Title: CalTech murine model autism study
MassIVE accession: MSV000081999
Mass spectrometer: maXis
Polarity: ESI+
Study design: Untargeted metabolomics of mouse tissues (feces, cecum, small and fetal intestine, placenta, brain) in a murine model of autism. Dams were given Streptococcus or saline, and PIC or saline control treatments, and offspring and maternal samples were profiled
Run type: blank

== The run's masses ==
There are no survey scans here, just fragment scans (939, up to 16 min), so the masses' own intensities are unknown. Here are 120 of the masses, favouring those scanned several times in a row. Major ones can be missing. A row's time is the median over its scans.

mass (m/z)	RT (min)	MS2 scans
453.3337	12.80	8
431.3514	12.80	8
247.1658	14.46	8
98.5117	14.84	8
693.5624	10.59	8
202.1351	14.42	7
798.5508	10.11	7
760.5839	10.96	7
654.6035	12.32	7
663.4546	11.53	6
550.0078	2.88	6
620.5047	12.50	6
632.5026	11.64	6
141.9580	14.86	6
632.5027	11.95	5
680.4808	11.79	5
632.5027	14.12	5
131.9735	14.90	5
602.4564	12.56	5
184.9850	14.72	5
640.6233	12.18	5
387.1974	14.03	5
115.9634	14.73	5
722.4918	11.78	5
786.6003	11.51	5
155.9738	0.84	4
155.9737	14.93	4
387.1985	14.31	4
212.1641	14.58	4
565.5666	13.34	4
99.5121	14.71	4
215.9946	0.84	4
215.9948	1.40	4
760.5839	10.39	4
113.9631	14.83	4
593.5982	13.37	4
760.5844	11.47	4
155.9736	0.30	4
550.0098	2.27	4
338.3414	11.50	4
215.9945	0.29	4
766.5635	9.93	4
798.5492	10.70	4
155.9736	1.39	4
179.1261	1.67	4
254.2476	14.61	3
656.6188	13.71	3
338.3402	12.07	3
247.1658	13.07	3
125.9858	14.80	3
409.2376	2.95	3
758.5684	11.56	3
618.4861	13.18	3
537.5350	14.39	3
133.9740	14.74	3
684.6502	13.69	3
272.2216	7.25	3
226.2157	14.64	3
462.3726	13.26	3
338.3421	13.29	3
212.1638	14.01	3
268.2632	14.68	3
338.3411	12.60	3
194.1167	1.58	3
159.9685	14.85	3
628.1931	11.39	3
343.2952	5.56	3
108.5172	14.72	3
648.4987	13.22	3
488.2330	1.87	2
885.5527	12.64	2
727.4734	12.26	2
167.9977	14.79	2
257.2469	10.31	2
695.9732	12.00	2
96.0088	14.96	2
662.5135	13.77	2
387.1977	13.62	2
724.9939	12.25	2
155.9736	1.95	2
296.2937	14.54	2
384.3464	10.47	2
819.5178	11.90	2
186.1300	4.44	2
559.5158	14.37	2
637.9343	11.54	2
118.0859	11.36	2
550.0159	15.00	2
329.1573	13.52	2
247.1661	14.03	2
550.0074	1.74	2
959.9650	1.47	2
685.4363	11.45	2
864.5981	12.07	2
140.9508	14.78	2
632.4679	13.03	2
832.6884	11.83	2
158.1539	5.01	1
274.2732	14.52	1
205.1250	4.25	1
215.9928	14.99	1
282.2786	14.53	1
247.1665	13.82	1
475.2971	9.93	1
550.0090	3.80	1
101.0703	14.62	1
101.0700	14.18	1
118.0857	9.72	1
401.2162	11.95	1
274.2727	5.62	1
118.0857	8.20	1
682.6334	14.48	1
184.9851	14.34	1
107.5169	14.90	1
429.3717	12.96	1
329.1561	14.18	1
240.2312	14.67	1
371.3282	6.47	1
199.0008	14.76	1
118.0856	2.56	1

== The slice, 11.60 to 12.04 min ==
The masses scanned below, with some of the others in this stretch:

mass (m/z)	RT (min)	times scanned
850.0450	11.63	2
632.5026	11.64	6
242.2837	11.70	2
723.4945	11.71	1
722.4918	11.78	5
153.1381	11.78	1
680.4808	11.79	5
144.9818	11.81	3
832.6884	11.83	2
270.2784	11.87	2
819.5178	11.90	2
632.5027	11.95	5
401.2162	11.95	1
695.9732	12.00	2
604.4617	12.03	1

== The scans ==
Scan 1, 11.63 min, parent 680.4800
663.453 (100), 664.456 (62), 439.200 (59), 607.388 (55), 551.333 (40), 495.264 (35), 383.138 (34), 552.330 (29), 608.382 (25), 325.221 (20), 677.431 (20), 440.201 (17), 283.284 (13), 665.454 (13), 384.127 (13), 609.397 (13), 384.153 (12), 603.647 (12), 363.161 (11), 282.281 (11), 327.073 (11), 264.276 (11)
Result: Mass differences fit NH3 to 663.453. Best ion formula, uncertain: C42H67NO4P+. Confidence 0.63. Likely class: Organic phosphoric acids and derivatives.

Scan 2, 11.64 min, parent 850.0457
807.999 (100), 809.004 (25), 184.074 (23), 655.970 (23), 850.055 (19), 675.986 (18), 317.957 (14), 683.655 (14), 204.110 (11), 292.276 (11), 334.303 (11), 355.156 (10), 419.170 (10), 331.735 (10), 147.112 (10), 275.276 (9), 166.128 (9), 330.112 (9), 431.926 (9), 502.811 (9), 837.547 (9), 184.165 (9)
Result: Mass differences fit C3H6 to 807.999. Formula: undetermined. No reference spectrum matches.

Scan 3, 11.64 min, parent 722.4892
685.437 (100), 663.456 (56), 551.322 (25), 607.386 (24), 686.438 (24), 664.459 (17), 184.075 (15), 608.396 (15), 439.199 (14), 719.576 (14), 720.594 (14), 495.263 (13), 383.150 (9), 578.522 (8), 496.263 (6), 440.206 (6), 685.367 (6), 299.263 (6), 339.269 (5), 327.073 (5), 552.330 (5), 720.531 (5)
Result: Best ion formula, uncertain: C39H74KNO6P+. Another ion of the same compound would help confirm this.

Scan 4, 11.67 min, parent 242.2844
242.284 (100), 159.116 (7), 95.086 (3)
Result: Best ion formula, uncertain: C16H36N+. This scan alone may not settle the call.

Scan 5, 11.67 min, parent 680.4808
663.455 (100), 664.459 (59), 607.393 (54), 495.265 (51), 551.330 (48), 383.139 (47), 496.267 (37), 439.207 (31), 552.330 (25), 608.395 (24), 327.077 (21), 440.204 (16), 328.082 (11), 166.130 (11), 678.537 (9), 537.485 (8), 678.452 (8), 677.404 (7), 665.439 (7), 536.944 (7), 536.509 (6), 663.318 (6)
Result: Mass differences fit NH3 to 663.455. [M+NH4]+ of C42H63O4P; probably Tris(2,4-di-tert-butylphenyl)phosphate, CC(C)(C)c1ccc(OP(=O)(Oc2ccc(C(C)(C)C)cc2C(C)(C)C)Oc2ccc(C(C)(C)C)cc2C(C)(C)C)c(C(C)(C)C)c1 or a near isomer. Confidence 0.81. Likely class: Organic phosphoric acids and derivatives.
Structure candidates for C42H63O4P [M+NH4]+, most likely first:
- 0.38 Tris(2,4-di-tert-butylphenyl)phosphate, CC(C)(C)c1ccc(OP(=O)(Oc2ccc(C(C)(C)C)cc2C(C)(C)C)Oc2ccc(C(C)(C)C)cc2C(C)(C)C)c(C(C)(C)C)c1
- 0.62 none of these

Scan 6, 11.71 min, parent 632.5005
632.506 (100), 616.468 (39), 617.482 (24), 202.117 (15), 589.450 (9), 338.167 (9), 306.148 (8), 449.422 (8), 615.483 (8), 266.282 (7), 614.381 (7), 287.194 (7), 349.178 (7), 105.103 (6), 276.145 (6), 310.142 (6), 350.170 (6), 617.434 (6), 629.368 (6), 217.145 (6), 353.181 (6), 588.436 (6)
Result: Formula: undetermined. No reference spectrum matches.

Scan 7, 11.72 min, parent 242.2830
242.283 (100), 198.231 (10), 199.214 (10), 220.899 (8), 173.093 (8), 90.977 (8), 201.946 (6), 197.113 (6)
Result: Best ion formula, uncertain: C16H36N+.

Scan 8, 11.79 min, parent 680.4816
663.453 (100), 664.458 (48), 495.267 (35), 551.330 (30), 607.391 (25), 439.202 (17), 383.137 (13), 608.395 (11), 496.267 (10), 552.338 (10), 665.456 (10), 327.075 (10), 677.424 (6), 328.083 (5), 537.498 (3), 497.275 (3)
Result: Mass differences fit NH3 to 663.453. [M+NH4]+ of C42H63O4P; probably Tris(2,4-di-tert-butylphenyl)phosphate, CC(C)(C)c1ccc(OP(=O)(Oc2ccc(C(C)(C)C)cc2C(C)(C)C)Oc2ccc(C(C)(C)C)cc2C(C)(C)C)c(C(C)(C)C)c1 or a near isomer. Confidence 0.83. Likely class: Organic phosphoric acids and derivatives.
Structure candidates for C42H63O4P [M+NH4]+, most likely first:
- 0.39 Tris(2,4-di-tert-butylphenyl)phosphate, CC(C)(C)c1ccc(OP(=O)(Oc2ccc(C(C)(C)C)cc2C(C)(C)C)Oc2ccc(C(C)(C)C)cc2C(C)(C)C)c(C(C)(C)C)c1
- 0.61 none of these

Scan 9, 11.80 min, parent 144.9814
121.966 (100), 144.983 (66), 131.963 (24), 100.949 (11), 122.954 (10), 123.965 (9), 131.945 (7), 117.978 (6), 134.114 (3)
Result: Likely inorganic or metal-containing ion. Confidence 0.80.

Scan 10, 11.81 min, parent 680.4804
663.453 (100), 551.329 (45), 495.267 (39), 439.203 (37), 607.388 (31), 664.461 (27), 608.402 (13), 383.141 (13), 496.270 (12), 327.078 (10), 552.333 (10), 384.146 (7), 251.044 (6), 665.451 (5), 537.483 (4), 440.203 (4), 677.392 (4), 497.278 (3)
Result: Mass differences fit NH3 to 663.453. [M+NH4]+ of C42H63O4P; best candidate, uncertain: Tris(2,4-di-tert-butylphenyl)phosphate, CC(C)(C)c1ccc(OP(=O)(Oc2ccc(C(C)(C)C)cc2C(C)(C)C)Oc2ccc(C(C)(C)C)cc2C(C)(C)C)c(C(C)(C)C)c1. Confidence 0.52. Likely class: Organic phosphoric acids and derivatives.
Structure candidates for C42H63O4P [M+NH4]+, most likely first:
- 0.52 Tris(2,4-di-tert-butylphenyl)phosphate, CC(C)(C)c1ccc(OP(=O)(Oc2ccc(C(C)(C)C)cc2C(C)(C)C)Oc2ccc(C(C)(C)C)cc2C(C)(C)C)c(C(C)(C)C)c1
- 0.48 none of these

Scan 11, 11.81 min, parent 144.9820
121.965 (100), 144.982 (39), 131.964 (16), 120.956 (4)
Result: Best ion formula, uncertain: C5H2N2NaS+. This scan alone may not settle the call. Much of the strong signal is not assigned to this ion.

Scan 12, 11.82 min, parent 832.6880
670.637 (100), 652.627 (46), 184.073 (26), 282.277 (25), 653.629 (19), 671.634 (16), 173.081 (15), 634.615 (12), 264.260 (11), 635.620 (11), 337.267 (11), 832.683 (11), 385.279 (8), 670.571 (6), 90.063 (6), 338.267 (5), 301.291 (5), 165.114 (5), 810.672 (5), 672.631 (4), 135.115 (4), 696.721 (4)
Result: Ion C47H94NO10+, likely [M+H]+ of C47H93NO10; structure open. Confidence 0.94. Likely class: Sphingolipids.

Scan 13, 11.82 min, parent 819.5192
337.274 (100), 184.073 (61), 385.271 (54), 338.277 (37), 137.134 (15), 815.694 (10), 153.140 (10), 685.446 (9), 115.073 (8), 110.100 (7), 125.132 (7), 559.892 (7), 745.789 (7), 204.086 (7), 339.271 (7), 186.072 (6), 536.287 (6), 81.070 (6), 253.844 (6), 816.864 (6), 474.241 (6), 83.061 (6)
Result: Formula: undetermined. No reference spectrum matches.

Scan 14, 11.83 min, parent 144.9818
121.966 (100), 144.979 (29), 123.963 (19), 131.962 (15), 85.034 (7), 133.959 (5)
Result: Likely inorganic or metal-containing ion. Confidence 0.80.

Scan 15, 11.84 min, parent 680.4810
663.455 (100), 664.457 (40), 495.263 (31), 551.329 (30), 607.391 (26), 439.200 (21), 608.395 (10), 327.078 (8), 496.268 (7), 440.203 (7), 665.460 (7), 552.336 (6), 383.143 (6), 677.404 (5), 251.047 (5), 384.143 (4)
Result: Mass differences fit NH3 to 663.455. [M+NH4]+ of C42H63O4P; probably Tris(2,4-di-tert-butylphenyl)phosphate, CC(C)(C)c1ccc(OP(=O)(Oc2ccc(C(C)(C)C)cc2C(C)(C)C)Oc2ccc(C(C)(C)C)cc2C(C)(C)C)c(C(C)(C)C)c1 or a near isomer. Confidence 0.83. Likely class: Organic phosphoric acids and derivatives.
Structure candidates for C42H63O4P [M+NH4]+, most likely first:
- 0.39 Tris(2,4-di-tert-butylphenyl)phosphate, CC(C)(C)c1ccc(OP(=O)(Oc2ccc(C(C)(C)C)cc2C(C)(C)C)Oc2ccc(C(C)(C)C)cc2C(C)(C)C)c(C(C)(C)C)c1
- 0.61 none of these

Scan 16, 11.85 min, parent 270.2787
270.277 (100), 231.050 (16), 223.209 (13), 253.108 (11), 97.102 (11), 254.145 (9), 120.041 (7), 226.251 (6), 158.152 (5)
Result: Best ion formula, uncertain: C17H36NO+. This scan alone may not settle the call.

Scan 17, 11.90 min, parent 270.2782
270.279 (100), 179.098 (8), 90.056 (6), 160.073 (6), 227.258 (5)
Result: Best ion formula, uncertain: C17H36NO+. This scan alone may not settle the call.

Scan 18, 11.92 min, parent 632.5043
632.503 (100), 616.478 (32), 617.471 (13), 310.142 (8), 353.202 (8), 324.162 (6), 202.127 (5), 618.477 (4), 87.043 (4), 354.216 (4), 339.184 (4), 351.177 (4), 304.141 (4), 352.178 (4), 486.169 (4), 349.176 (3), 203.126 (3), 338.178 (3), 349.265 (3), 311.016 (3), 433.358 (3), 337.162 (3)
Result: Formula: undetermined. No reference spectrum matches.

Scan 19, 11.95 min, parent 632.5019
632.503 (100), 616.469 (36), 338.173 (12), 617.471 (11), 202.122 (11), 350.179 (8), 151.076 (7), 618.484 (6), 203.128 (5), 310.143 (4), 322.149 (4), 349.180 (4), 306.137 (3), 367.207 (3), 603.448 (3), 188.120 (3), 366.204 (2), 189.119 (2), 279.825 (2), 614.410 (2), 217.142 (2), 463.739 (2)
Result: Candidate ion formulas, none certain: C35H71NO6P+, score 0.38. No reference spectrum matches.

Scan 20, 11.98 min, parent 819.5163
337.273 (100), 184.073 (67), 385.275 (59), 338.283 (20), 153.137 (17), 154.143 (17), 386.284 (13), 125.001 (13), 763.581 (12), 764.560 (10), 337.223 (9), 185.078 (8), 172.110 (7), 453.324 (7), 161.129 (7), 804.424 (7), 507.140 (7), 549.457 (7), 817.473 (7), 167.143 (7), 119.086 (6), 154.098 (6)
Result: Formula: undetermined. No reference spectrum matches.

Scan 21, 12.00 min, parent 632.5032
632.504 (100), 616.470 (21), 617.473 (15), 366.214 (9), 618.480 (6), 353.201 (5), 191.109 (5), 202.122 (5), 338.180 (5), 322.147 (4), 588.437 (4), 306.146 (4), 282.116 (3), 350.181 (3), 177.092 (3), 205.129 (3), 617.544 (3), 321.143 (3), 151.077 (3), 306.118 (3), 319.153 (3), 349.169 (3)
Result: Candidate ion formulas, none certain: C35H71NO6P+, score 0.14. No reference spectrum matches.

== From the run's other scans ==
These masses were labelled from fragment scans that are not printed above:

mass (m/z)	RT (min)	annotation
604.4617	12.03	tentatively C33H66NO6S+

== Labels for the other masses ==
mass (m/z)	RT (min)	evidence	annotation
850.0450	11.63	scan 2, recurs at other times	unknown (perhaps background, or a peak's tail)
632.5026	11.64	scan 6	unknown
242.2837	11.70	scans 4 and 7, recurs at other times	tentatively C16H36N+ (perhaps background, or a peak's tail)
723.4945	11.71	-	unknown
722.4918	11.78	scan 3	tentatively C39H74KNO6P+
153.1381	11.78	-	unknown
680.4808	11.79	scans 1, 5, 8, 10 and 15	likely Tris(2,4-di-tert-butylphenyl)phosphate or an isomer, C42H63O4P [M+NH4]+, usually a lab contaminant
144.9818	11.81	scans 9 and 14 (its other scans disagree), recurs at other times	probably an inorganic or metal-containing ion (perhaps background, or a peak's tail)
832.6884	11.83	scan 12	probably C47H93NO10 [M+H]+
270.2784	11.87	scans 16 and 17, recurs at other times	tentatively C17H36NO+ (perhaps background, or a peak's tail)
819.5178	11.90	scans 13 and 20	unknown
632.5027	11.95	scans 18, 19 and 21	unknown
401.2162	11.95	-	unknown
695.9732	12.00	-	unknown